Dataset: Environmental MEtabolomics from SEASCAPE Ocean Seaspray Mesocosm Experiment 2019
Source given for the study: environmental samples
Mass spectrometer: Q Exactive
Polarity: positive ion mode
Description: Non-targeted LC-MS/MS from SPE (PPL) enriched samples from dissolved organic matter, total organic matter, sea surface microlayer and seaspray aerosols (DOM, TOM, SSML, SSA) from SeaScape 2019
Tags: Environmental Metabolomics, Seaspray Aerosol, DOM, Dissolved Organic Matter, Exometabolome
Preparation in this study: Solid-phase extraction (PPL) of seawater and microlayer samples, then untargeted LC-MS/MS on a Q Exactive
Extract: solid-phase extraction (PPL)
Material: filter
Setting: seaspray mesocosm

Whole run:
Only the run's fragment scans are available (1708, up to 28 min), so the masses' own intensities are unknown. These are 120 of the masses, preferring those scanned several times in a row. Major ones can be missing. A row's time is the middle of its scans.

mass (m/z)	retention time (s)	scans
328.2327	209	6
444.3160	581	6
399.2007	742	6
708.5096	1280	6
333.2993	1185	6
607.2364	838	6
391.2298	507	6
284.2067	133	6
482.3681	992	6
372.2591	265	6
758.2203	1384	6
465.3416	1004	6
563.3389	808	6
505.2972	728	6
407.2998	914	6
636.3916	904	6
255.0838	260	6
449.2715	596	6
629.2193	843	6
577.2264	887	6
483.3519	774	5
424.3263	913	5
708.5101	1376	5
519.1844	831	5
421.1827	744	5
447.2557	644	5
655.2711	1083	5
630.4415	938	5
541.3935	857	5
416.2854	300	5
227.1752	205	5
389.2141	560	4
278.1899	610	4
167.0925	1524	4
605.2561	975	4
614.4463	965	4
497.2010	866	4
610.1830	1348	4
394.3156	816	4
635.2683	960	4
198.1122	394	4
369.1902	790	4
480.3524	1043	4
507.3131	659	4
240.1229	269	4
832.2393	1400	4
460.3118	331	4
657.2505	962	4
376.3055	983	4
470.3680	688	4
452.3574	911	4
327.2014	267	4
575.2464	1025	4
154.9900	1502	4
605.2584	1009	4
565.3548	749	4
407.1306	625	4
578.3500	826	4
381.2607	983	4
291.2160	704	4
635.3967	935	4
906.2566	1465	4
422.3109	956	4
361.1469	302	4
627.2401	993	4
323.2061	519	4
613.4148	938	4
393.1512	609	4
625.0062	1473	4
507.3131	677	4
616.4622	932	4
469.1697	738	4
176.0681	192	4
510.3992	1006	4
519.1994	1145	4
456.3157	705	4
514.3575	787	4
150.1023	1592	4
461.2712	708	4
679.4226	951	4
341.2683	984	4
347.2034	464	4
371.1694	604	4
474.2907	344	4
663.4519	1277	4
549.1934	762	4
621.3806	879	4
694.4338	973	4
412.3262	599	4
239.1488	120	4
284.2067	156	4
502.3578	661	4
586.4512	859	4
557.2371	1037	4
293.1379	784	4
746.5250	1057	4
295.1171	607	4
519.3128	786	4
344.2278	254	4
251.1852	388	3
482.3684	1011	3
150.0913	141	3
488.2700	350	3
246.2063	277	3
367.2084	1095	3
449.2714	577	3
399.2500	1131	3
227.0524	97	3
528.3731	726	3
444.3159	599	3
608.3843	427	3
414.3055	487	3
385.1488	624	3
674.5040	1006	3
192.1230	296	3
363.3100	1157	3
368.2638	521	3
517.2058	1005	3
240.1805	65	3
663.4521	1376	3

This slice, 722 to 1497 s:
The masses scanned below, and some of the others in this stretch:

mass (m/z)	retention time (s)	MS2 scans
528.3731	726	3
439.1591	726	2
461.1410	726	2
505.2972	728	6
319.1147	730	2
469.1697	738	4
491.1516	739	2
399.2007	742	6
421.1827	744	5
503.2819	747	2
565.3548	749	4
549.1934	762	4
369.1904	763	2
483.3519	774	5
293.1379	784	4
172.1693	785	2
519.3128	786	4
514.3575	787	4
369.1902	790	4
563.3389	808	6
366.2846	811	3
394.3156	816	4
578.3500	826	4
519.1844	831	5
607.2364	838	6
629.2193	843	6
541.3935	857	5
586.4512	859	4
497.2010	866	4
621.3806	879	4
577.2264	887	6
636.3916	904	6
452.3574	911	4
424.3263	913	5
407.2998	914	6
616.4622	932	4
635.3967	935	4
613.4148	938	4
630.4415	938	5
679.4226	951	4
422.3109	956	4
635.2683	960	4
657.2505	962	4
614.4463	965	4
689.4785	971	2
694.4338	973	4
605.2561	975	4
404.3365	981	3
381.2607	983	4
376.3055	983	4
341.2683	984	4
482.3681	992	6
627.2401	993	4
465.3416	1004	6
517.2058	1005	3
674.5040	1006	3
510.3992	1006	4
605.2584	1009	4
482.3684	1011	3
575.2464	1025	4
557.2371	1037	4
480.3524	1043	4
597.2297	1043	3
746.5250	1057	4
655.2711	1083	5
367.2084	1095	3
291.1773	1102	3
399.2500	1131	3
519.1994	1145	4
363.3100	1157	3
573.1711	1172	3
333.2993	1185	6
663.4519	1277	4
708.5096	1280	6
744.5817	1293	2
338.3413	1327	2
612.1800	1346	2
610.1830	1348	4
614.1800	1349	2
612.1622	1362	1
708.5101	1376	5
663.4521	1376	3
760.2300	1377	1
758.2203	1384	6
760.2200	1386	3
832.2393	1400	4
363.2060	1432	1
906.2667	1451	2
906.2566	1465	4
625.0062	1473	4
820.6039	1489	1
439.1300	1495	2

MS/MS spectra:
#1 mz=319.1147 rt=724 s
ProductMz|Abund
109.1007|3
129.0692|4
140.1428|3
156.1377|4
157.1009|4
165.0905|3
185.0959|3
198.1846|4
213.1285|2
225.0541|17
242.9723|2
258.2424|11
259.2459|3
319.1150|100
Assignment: The ion is C15H20NaO6+. Another ion of the same compound would help confirm this.

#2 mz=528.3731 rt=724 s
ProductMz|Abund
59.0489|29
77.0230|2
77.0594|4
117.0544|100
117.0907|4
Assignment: C25H54NO10+; most likely C25H50O10 as [M+NH4]+. No structure assigned.

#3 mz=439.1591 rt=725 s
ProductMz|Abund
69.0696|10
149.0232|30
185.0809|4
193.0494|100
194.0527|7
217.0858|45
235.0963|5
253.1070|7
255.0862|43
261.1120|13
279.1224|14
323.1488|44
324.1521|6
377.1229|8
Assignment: C21H27O10+; most likely C21H26O10 as [M+H]+. No structure assigned. Likely class: Carboxylic acids and derivatives.

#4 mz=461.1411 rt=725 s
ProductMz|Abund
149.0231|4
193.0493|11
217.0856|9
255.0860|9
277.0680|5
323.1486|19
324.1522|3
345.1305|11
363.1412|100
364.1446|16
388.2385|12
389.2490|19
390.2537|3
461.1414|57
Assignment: Elutes with scan 3, and together they fit one molecule, C21H26O10, as [M+H]+ there and [M+Na]+ here. The ion is then C21H26NaO10+.

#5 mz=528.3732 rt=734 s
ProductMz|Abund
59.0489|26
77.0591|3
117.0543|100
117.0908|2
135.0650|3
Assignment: C25H54NO10+; most likely C25H50O10 as [M+NH4]+. No structure assigned.

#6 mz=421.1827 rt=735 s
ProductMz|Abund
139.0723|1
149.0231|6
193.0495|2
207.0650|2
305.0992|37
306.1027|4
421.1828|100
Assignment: C20H30NaO8+; most likely C20H30O8 as [M+Na]+. No structure assigned.
Possible structures for C20H30O8 [M+Na]+ (probability): bis[2-(2-ethoxyethoxy)ethyl] benzene-1,2-dicarboxylate, CCOCCOCCOC(=O)c1ccccc1C(=O)OCCOCCOCC, p=24%; bis[2-(2-ethoxyethoxy)ethyl] benzene-1,3-dicarboxylate, CCOCCOCCOC(=O)c1cccc(C(=O)OCCOCCOCC)c1, p=6%; bis[2-(2-ethoxyethoxy)ethyl] benzene-1,4-dicarboxylate, CCOCCOCCOC(=O)c1ccc(C(=O)OCCOCCOCC)cc1, p=5%; bis[1-(1-ethoxyethoxy)ethyl] benzene-1,4-dicarboxylate, CCOC(C)OC(C)OC(=O)c1ccc(C(=O)OC(C)OC(C)OCC)cc1, p=4%; CC(O)COCC(C)OC(=O)c1ccc(C(=O)OC(C)COCC(C)O)cc1, p=4%; something else, p=57%

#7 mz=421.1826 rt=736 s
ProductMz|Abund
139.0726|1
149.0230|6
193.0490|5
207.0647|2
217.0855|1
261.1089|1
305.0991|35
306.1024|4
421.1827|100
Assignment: C20H30NaO8+; most likely C20H30O8 as [M+Na]+. No structure assigned.
Possible structures for C20H30O8 [M+Na]+ (probability): bis[2-(2-ethoxyethoxy)ethyl] benzene-1,2-dicarboxylate, CCOCCOCCOC(=O)c1ccccc1C(=O)OCCOCCOCC, p=24%; bis[2-(2-ethoxyethoxy)ethyl] benzene-1,3-dicarboxylate, CCOCCOCCOC(=O)c1cccc(C(=O)OCCOCCOCC)c1, p=6%; bis[2-(2-ethoxyethoxy)ethyl] benzene-1,4-dicarboxylate, CCOCCOCCOC(=O)c1ccc(C(=O)OCCOCCOCC)cc1, p=5%; bis[1-(1-ethoxyethoxy)ethyl] benzene-1,4-dicarboxylate, CCOC(C)OC(C)OC(=O)c1ccc(C(=O)OC(C)OC(C)OCC)cc1, p=4%; CC(O)COCC(C)OC(=O)c1ccc(C(=O)OC(C)COCC(C)O)cc1, p=4%; something else, p=57%

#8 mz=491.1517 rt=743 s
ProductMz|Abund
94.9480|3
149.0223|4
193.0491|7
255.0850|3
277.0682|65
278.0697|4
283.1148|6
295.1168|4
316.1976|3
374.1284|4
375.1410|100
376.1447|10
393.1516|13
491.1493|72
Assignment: C22H28NaO11+; most likely C22H28O11 as [M+Na]+. No structure assigned.

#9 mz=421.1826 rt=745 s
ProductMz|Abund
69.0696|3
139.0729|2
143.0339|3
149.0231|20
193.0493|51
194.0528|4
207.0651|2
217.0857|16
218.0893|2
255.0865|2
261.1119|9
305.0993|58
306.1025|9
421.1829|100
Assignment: C20H30NaO8+; most likely C20H30O8 as [M+Na]+. No structure assigned.
Possible structures for C20H30O8 [M+Na]+ (probability): bis[2-(2-ethoxyethoxy)ethyl] benzene-1,2-dicarboxylate, CCOCCOCCOC(=O)c1ccccc1C(=O)OCCOCCOCC, p=17%; bis[2-(2-ethoxyethoxy)ethyl] benzene-1,3-dicarboxylate, CCOCCOCCOC(=O)c1cccc(C(=O)OCCOCCOCC)c1, p=9%; bis[2-(2-ethoxyethoxy)ethyl] benzene-1,4-dicarboxylate, CCOCCOCCOC(=O)c1ccc(C(=O)OCCOCCOCC)cc1, p=8%; bis[1-(1-ethoxyethoxy)ethyl] benzene-1,4-dicarboxylate, CCOC(C)OC(C)OC(=O)c1ccc(C(=O)OC(C)OC(C)OCC)cc1, p=5%; bis[2,2-bis(hydroxymethyl)butyl] benzene-1,4-dicarboxylate, CCC(CO)(CO)COC(=O)c1ccc(C(=O)OCC(CC)(CO)CO)cc1, p=4%; something else, p=57%

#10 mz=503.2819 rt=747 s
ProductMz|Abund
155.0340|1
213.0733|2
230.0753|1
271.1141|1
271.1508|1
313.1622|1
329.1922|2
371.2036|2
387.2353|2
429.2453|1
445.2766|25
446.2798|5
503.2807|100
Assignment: Tentative composition C23H44NaO10+.

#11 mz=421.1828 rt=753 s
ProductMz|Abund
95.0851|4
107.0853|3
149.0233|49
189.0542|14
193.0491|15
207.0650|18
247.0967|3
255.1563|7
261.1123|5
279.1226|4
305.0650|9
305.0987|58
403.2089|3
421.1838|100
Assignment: C20H30NaO8+; most likely C20H30O8 as [M+Na]+. No structure assigned.
Possible structures for C20H30O8 [M+Na]+ (probability): bis[2-(2-ethoxyethoxy)ethyl] benzene-1,2-dicarboxylate, CCOCCOCCOC(=O)c1ccccc1C(=O)OCCOCCOCC, p=16%; bis[2-(2-ethoxyethoxy)ethyl] benzene-1,3-dicarboxylate, CCOCCOCCOC(=O)c1cccc(C(=O)OCCOCCOCC)c1, p=9%; bis[2-(2-ethoxyethoxy)ethyl] benzene-1,4-dicarboxylate, CCOCCOCCOC(=O)c1ccc(C(=O)OCCOCCOCC)cc1, p=8%; bis[1-(1-ethoxyethoxy)ethyl] benzene-1,4-dicarboxylate, CCOC(C)OC(C)OC(=O)c1ccc(C(=O)OC(C)OC(C)OCC)cc1, p=5%; bis[2,2-bis(hydroxymethyl)butyl] benzene-1,4-dicarboxylate, CCC(CO)(CO)COC(=O)c1ccc(C(=O)OCC(CC)(CO)CO)cc1, p=4%; something else, p=58%

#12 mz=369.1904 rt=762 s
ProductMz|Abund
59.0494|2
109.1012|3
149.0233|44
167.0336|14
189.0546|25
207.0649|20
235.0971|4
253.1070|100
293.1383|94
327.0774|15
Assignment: C19H29O7+; most likely C19H28O7 as [M+H]+. No structure assigned.

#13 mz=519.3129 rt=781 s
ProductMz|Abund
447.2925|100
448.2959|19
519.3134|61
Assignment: C24H48NaO10+; most likely C24H48O10 as [M+Na]+. No structure assigned.
Possible structures for C24H48O10 [M+Na]+ (probability): CC(O)COC(C)COC(C)COC(C)COC(C)COC(C)COC(C)COCCC(=O)O, p=22%; CC(O)COC(C)COC(C)COC(C)COC(C)COC(C)COC(C)COC(C)C(=O)O (in silico), p=4%; CCCCCCCOCCOCCOCCOCCOCCOCCOCCOCCC(=O)O, p=3%; CC(CO)OCC(C)OCC(C)OCC(C)OCC(C)OCC(C)OCC(C)OCCC(=O)O (in silico), p=3%; something else, p=68%

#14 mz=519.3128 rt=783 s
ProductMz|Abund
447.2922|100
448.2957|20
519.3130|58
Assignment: C24H48NaO10+; most likely C24H48O10 as [M+Na]+. No structure assigned. Likely class: Carboxylic acids and derivatives.
Possible structures for C24H48O10 [M+Na]+ (probability): CC(O)COC(C)COC(C)COC(C)COC(C)COC(C)COC(C)COCCC(=O)O, p=22%; CC(O)COC(C)COC(C)COC(C)COC(C)COC(C)COC(C)COC(C)C(=O)O (in silico), p=4%; CCCCCCCOCCOCCOCCOCCOCCOCCOCCOCCC(=O)O, p=3%; CC(CO)OCC(C)OCC(C)OCC(C)OCC(C)OCC(C)OCC(C)OCCC(=O)O (in silico), p=3%; something else, p=68%

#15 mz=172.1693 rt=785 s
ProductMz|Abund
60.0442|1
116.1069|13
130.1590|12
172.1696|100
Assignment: [M+H]+ of C10H21NO, probably N,N-Dibutylacetamide, CCCCN(CCCC)C(C)=O.
Possible structures for C10H21NO [M+H]+ (probability): N,N-Dibutylacetamide, CCCCN(CCCC)C(C)=O, p=71%; something else, p=29%

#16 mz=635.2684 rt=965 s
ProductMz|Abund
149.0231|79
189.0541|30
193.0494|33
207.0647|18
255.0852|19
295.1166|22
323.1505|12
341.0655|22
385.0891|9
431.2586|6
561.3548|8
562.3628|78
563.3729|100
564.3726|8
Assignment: C32H43O13+; most likely C32H42O13 as [M+H]+. No structure assigned. Another ion of the same compound would help confirm this.

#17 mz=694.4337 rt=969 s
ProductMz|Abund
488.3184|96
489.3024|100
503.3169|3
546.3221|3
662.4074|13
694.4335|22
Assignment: Formula candidates: C32H65NNaO13+, score 0.36. Neutral losses: CH4O to 662.4074.

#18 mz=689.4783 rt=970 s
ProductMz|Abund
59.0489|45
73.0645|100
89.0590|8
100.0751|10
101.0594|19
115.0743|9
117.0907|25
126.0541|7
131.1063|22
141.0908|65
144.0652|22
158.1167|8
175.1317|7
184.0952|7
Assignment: Fragments with one fitting formula: 141.0908 C8H13O2+, 131.1063 C7H15O2+, 117.0907 C6H13O2+, 73.0645 C4H9O+, 59.0489 C3H7O+.

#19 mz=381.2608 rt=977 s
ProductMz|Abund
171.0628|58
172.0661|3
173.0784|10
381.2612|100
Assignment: Tentative composition C20H38NaO5+.

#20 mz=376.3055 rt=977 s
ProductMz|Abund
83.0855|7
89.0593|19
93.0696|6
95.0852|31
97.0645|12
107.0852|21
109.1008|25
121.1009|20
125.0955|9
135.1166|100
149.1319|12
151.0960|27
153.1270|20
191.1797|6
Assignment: C20H42NO5+; most likely C20H38O5 as [M+NH4]+. No structure assigned.

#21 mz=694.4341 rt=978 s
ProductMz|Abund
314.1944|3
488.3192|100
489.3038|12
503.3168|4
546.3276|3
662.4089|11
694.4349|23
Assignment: Neutral losses: CH4O to 662.4089.

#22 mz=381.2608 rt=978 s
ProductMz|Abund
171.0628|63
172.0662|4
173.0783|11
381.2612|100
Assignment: Comes out with scan 20, and together they fit one molecule, C20H38O5, as [M+NH4]+ there and [M+Na]+ here. That would make the ion C20H38NaO5+.

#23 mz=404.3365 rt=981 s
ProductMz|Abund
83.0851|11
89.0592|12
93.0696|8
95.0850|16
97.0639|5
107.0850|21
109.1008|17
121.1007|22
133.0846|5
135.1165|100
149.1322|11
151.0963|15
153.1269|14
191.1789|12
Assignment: Tentative composition C22H46NO5+. This scan alone may not settle the call.

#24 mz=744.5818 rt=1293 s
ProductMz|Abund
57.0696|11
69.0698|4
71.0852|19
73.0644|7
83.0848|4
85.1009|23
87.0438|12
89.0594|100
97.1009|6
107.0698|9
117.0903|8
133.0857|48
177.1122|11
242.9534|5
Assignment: C38H82NO12+; most likely C38H78O12 as [M+NH4]+. No structure assigned.
Possible structures for C38H78O12 [M+NH4]+ (probability): CCCCCCCCCCCCCCCCOCCOCCOCCOCCOCCOCCOCCOCCOCCOCCOCCO, p=44%; something else, p=56%

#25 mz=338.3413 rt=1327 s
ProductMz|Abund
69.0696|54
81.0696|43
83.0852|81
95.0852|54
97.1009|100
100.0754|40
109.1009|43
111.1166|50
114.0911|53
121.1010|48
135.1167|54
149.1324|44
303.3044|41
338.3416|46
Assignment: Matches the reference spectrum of FA 22:1 amide: C22H43NO, ion [M+H]+.

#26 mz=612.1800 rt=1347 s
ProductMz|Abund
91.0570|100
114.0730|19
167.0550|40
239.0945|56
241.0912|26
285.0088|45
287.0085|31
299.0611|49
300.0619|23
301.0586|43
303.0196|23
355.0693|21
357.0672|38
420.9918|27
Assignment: Unassigned.

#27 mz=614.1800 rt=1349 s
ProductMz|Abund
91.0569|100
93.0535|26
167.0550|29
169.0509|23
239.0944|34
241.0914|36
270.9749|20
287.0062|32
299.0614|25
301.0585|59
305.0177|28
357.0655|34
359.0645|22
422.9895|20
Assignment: Fragments with one fitting formula: 169.0509 C9H5N4+.

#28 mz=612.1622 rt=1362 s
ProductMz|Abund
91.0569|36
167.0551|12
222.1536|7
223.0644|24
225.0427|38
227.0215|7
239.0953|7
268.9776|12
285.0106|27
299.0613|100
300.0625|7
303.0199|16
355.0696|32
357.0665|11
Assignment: Likely siloxane background ion.

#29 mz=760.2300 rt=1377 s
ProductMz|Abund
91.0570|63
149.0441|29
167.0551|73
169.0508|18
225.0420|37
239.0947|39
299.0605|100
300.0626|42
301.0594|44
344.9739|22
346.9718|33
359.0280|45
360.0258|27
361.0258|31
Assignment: Likely siloxane background ion.

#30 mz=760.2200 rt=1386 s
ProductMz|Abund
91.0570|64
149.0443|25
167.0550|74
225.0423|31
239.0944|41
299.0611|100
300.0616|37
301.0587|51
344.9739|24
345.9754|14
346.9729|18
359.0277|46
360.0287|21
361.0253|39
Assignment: Likely siloxane background ion.

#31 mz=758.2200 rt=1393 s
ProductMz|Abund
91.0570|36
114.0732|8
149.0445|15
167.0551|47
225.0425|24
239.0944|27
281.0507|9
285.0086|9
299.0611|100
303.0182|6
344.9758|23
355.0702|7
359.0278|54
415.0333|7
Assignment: Likely siloxane background ion.

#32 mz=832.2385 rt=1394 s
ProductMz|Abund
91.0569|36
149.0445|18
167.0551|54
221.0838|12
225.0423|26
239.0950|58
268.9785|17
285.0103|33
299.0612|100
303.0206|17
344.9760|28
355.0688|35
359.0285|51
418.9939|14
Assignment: Likely siloxane background ion.

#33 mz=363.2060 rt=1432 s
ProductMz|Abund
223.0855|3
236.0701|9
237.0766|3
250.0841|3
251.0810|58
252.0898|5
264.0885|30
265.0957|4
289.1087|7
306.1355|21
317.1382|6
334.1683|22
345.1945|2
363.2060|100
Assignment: C23H27N2O2+; most likely C23H26N2O2 as [M+H]+. No structure assigned. Likely class: Anthracenes.

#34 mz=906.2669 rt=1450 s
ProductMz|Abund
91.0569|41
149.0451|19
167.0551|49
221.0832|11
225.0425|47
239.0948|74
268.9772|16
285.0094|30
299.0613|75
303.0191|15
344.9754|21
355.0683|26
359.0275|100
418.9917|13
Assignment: Likely siloxane background ion.

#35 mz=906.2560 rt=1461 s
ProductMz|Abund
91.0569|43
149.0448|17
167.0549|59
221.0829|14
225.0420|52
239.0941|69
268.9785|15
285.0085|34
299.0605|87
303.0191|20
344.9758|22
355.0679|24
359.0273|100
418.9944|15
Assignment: Likely siloxane background ion.

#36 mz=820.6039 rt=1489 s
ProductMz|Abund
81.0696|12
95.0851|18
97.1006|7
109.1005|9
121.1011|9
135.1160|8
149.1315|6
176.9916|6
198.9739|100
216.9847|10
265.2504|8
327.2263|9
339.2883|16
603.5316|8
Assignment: Fragments with one fitting formula: 121.1011 C9H13+, 109.1005 C8H13+, 97.1006 C7H13+, 95.0851 C7H11+, 81.0696 C6H9+.

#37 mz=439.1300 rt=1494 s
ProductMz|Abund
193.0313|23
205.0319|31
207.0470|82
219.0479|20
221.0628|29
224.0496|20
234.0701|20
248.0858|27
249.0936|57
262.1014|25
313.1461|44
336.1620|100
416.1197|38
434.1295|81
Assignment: Reads as calcium adduct ion (CaC14H29N3O8S+).

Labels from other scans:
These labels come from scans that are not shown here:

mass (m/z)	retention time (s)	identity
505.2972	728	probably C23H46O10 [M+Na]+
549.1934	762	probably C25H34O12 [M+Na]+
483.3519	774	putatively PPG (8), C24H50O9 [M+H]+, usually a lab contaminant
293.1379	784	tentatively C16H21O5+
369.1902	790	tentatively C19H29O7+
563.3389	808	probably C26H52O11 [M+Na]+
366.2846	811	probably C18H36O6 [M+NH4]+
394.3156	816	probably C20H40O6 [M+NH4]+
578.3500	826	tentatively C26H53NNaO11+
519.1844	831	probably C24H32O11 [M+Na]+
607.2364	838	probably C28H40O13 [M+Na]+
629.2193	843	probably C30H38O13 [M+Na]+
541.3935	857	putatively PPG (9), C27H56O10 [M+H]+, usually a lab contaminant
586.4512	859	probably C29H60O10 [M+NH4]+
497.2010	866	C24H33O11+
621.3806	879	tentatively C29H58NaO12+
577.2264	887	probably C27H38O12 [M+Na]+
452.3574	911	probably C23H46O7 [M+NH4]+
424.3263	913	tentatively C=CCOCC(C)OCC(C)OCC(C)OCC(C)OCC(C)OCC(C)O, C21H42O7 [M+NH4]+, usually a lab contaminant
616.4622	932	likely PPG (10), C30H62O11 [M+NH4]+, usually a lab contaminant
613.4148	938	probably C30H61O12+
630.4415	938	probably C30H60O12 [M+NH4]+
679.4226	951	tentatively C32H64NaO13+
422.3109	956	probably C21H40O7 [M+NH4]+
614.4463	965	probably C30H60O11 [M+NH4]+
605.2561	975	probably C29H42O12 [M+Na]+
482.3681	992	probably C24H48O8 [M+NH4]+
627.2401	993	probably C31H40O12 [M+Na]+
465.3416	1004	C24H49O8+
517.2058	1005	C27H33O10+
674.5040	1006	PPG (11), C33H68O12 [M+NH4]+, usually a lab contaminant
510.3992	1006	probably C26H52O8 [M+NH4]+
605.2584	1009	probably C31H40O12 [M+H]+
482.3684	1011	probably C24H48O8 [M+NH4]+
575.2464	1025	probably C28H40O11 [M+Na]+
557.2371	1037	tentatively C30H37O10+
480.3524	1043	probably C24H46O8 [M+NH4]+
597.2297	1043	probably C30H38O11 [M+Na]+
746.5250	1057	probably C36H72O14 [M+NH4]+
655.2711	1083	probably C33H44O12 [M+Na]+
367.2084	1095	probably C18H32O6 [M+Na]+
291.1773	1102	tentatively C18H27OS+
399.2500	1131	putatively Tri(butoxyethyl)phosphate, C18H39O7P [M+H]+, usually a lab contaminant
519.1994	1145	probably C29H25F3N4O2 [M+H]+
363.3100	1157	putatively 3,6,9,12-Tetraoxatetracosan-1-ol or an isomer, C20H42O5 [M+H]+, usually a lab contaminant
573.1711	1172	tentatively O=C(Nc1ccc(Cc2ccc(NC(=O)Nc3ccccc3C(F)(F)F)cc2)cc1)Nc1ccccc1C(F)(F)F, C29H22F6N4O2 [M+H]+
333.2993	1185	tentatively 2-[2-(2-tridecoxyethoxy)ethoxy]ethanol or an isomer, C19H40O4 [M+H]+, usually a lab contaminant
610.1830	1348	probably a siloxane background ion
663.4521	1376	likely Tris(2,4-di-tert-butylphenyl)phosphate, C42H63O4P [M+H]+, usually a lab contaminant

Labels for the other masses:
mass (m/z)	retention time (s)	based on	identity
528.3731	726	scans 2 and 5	probably C25H50O10 [M+NH4]+
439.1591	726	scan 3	probably C21H26O10 [M+H]+
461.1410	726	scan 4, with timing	probably [M+Na]+ of the molecule that gives 439.1591 (C21H26O10)
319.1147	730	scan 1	probably C15H20NaO6+
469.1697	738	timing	probably [M+H]+ of the molecule that gives 491.1516 (C22H28O11)
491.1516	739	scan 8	probably C22H28O11 [M+Na]+
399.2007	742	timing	probably [M+H]+ of the molecule that gives 421.1827 (C20H30O8)
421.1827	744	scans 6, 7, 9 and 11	probably C20H30O8 [M+Na]+
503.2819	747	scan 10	tentatively C23H44NaO10+
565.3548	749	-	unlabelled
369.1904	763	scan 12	probably C19H28O7 [M+H]+
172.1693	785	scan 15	likely N,N-Dibutylacetamide, C10H21NO [M+H]+, usually a lab contaminant
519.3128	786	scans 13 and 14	probably C24H48O10 [M+Na]+
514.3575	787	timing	probably [M+NH4]+ of the molecule that gives 519.3128 (C24H48O10)
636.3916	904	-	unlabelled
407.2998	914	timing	probably [M+H]+ of the molecule that gives 424.3263 (tentatively C=CCOCC(C)OCC(C)OCC(C)OCC(C)OCC(C)OCC(C)O), usually a lab contaminant
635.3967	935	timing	probably [M+Na]+ of the molecule that gives 630.4415 (C30H60O12)
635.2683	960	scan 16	probably C32H42O13 [M+H]+
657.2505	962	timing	probably [M+Na]+ of the molecule that gives 635.2683 (C32H42O13)
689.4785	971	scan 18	unlabelled
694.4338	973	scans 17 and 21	unlabelled
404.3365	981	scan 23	tentatively C22H46NO5+
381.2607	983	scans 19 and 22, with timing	probably [M+Na]+ of the molecule that gives 376.3055 (C20H38O5)
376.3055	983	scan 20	probably C20H38O5 [M+NH4]+
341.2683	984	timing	probably [M+H-H2O]+ of the molecule that gives 376.3055 (C20H38O5)
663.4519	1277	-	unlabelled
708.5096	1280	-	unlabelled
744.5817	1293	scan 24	probably C38H78O12 [M+NH4]+
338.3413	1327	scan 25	putatively FA 22:1 amide, C22H43NO [M+H]+, usually a lab contaminant
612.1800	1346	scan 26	unlabelled
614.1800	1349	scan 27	unlabelled
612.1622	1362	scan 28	probably a siloxane background ion
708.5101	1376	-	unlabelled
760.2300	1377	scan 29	probably a siloxane background ion
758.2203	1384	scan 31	probably a siloxane background ion
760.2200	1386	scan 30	probably a siloxane background ion
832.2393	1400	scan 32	probably a siloxane background ion
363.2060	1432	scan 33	probably C23H26N2O2 [M+H]+
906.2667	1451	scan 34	probably a siloxane background ion
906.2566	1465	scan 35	probably a siloxane background ion
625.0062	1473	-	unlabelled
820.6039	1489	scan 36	unlabelled
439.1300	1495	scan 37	probably a calcium adduct ion

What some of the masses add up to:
- At 726 s, 2 masses probably come from one molecule, C21H26O10: 439.1591 [M+H]+ and 461.1410 [M+Na]+.
- At 739 s, 2 masses probably come from one molecule, C22H28O11: 491.1516 [M+Na]+ and 469.1697 [M+H]+.
- At 744 s, 2 masses probably come from one molecule, C20H30O8: 421.1827 [M+Na]+ and 399.2007 [M+H]+.
- At 786 s, 2 masses probably come from one molecule, C24H48O10: 519.3128 [M+Na]+ and 514.3575 [M+NH4]+.
- At 913 s, 2 masses probably come from one molecule, tentatively C=CCOCC(C)OCC(C)OCC(C)OCC(C)OCC(C)OCC(C)O (C21H42O7), usually a lab contaminant: 424.3263 [M+NH4]+ and 407.2998 [M+H]+.
- At 938 s, 2 masses probably come from one molecule, C30H60O12: 630.4415 [M+NH4]+ and 635.3967 [M+Na]+.
- At 960 s, 2 masses probably come from one molecule, C32H42O13: 635.2683 [M+H]+ and 657.2505 [M+Na]+.
- At 983 s, 3 masses probably come from one molecule, C20H38O5: 376.3055 [M+NH4]+, 381.2607 [M+Na]+ and 341.2683 [M+H-H2O]+.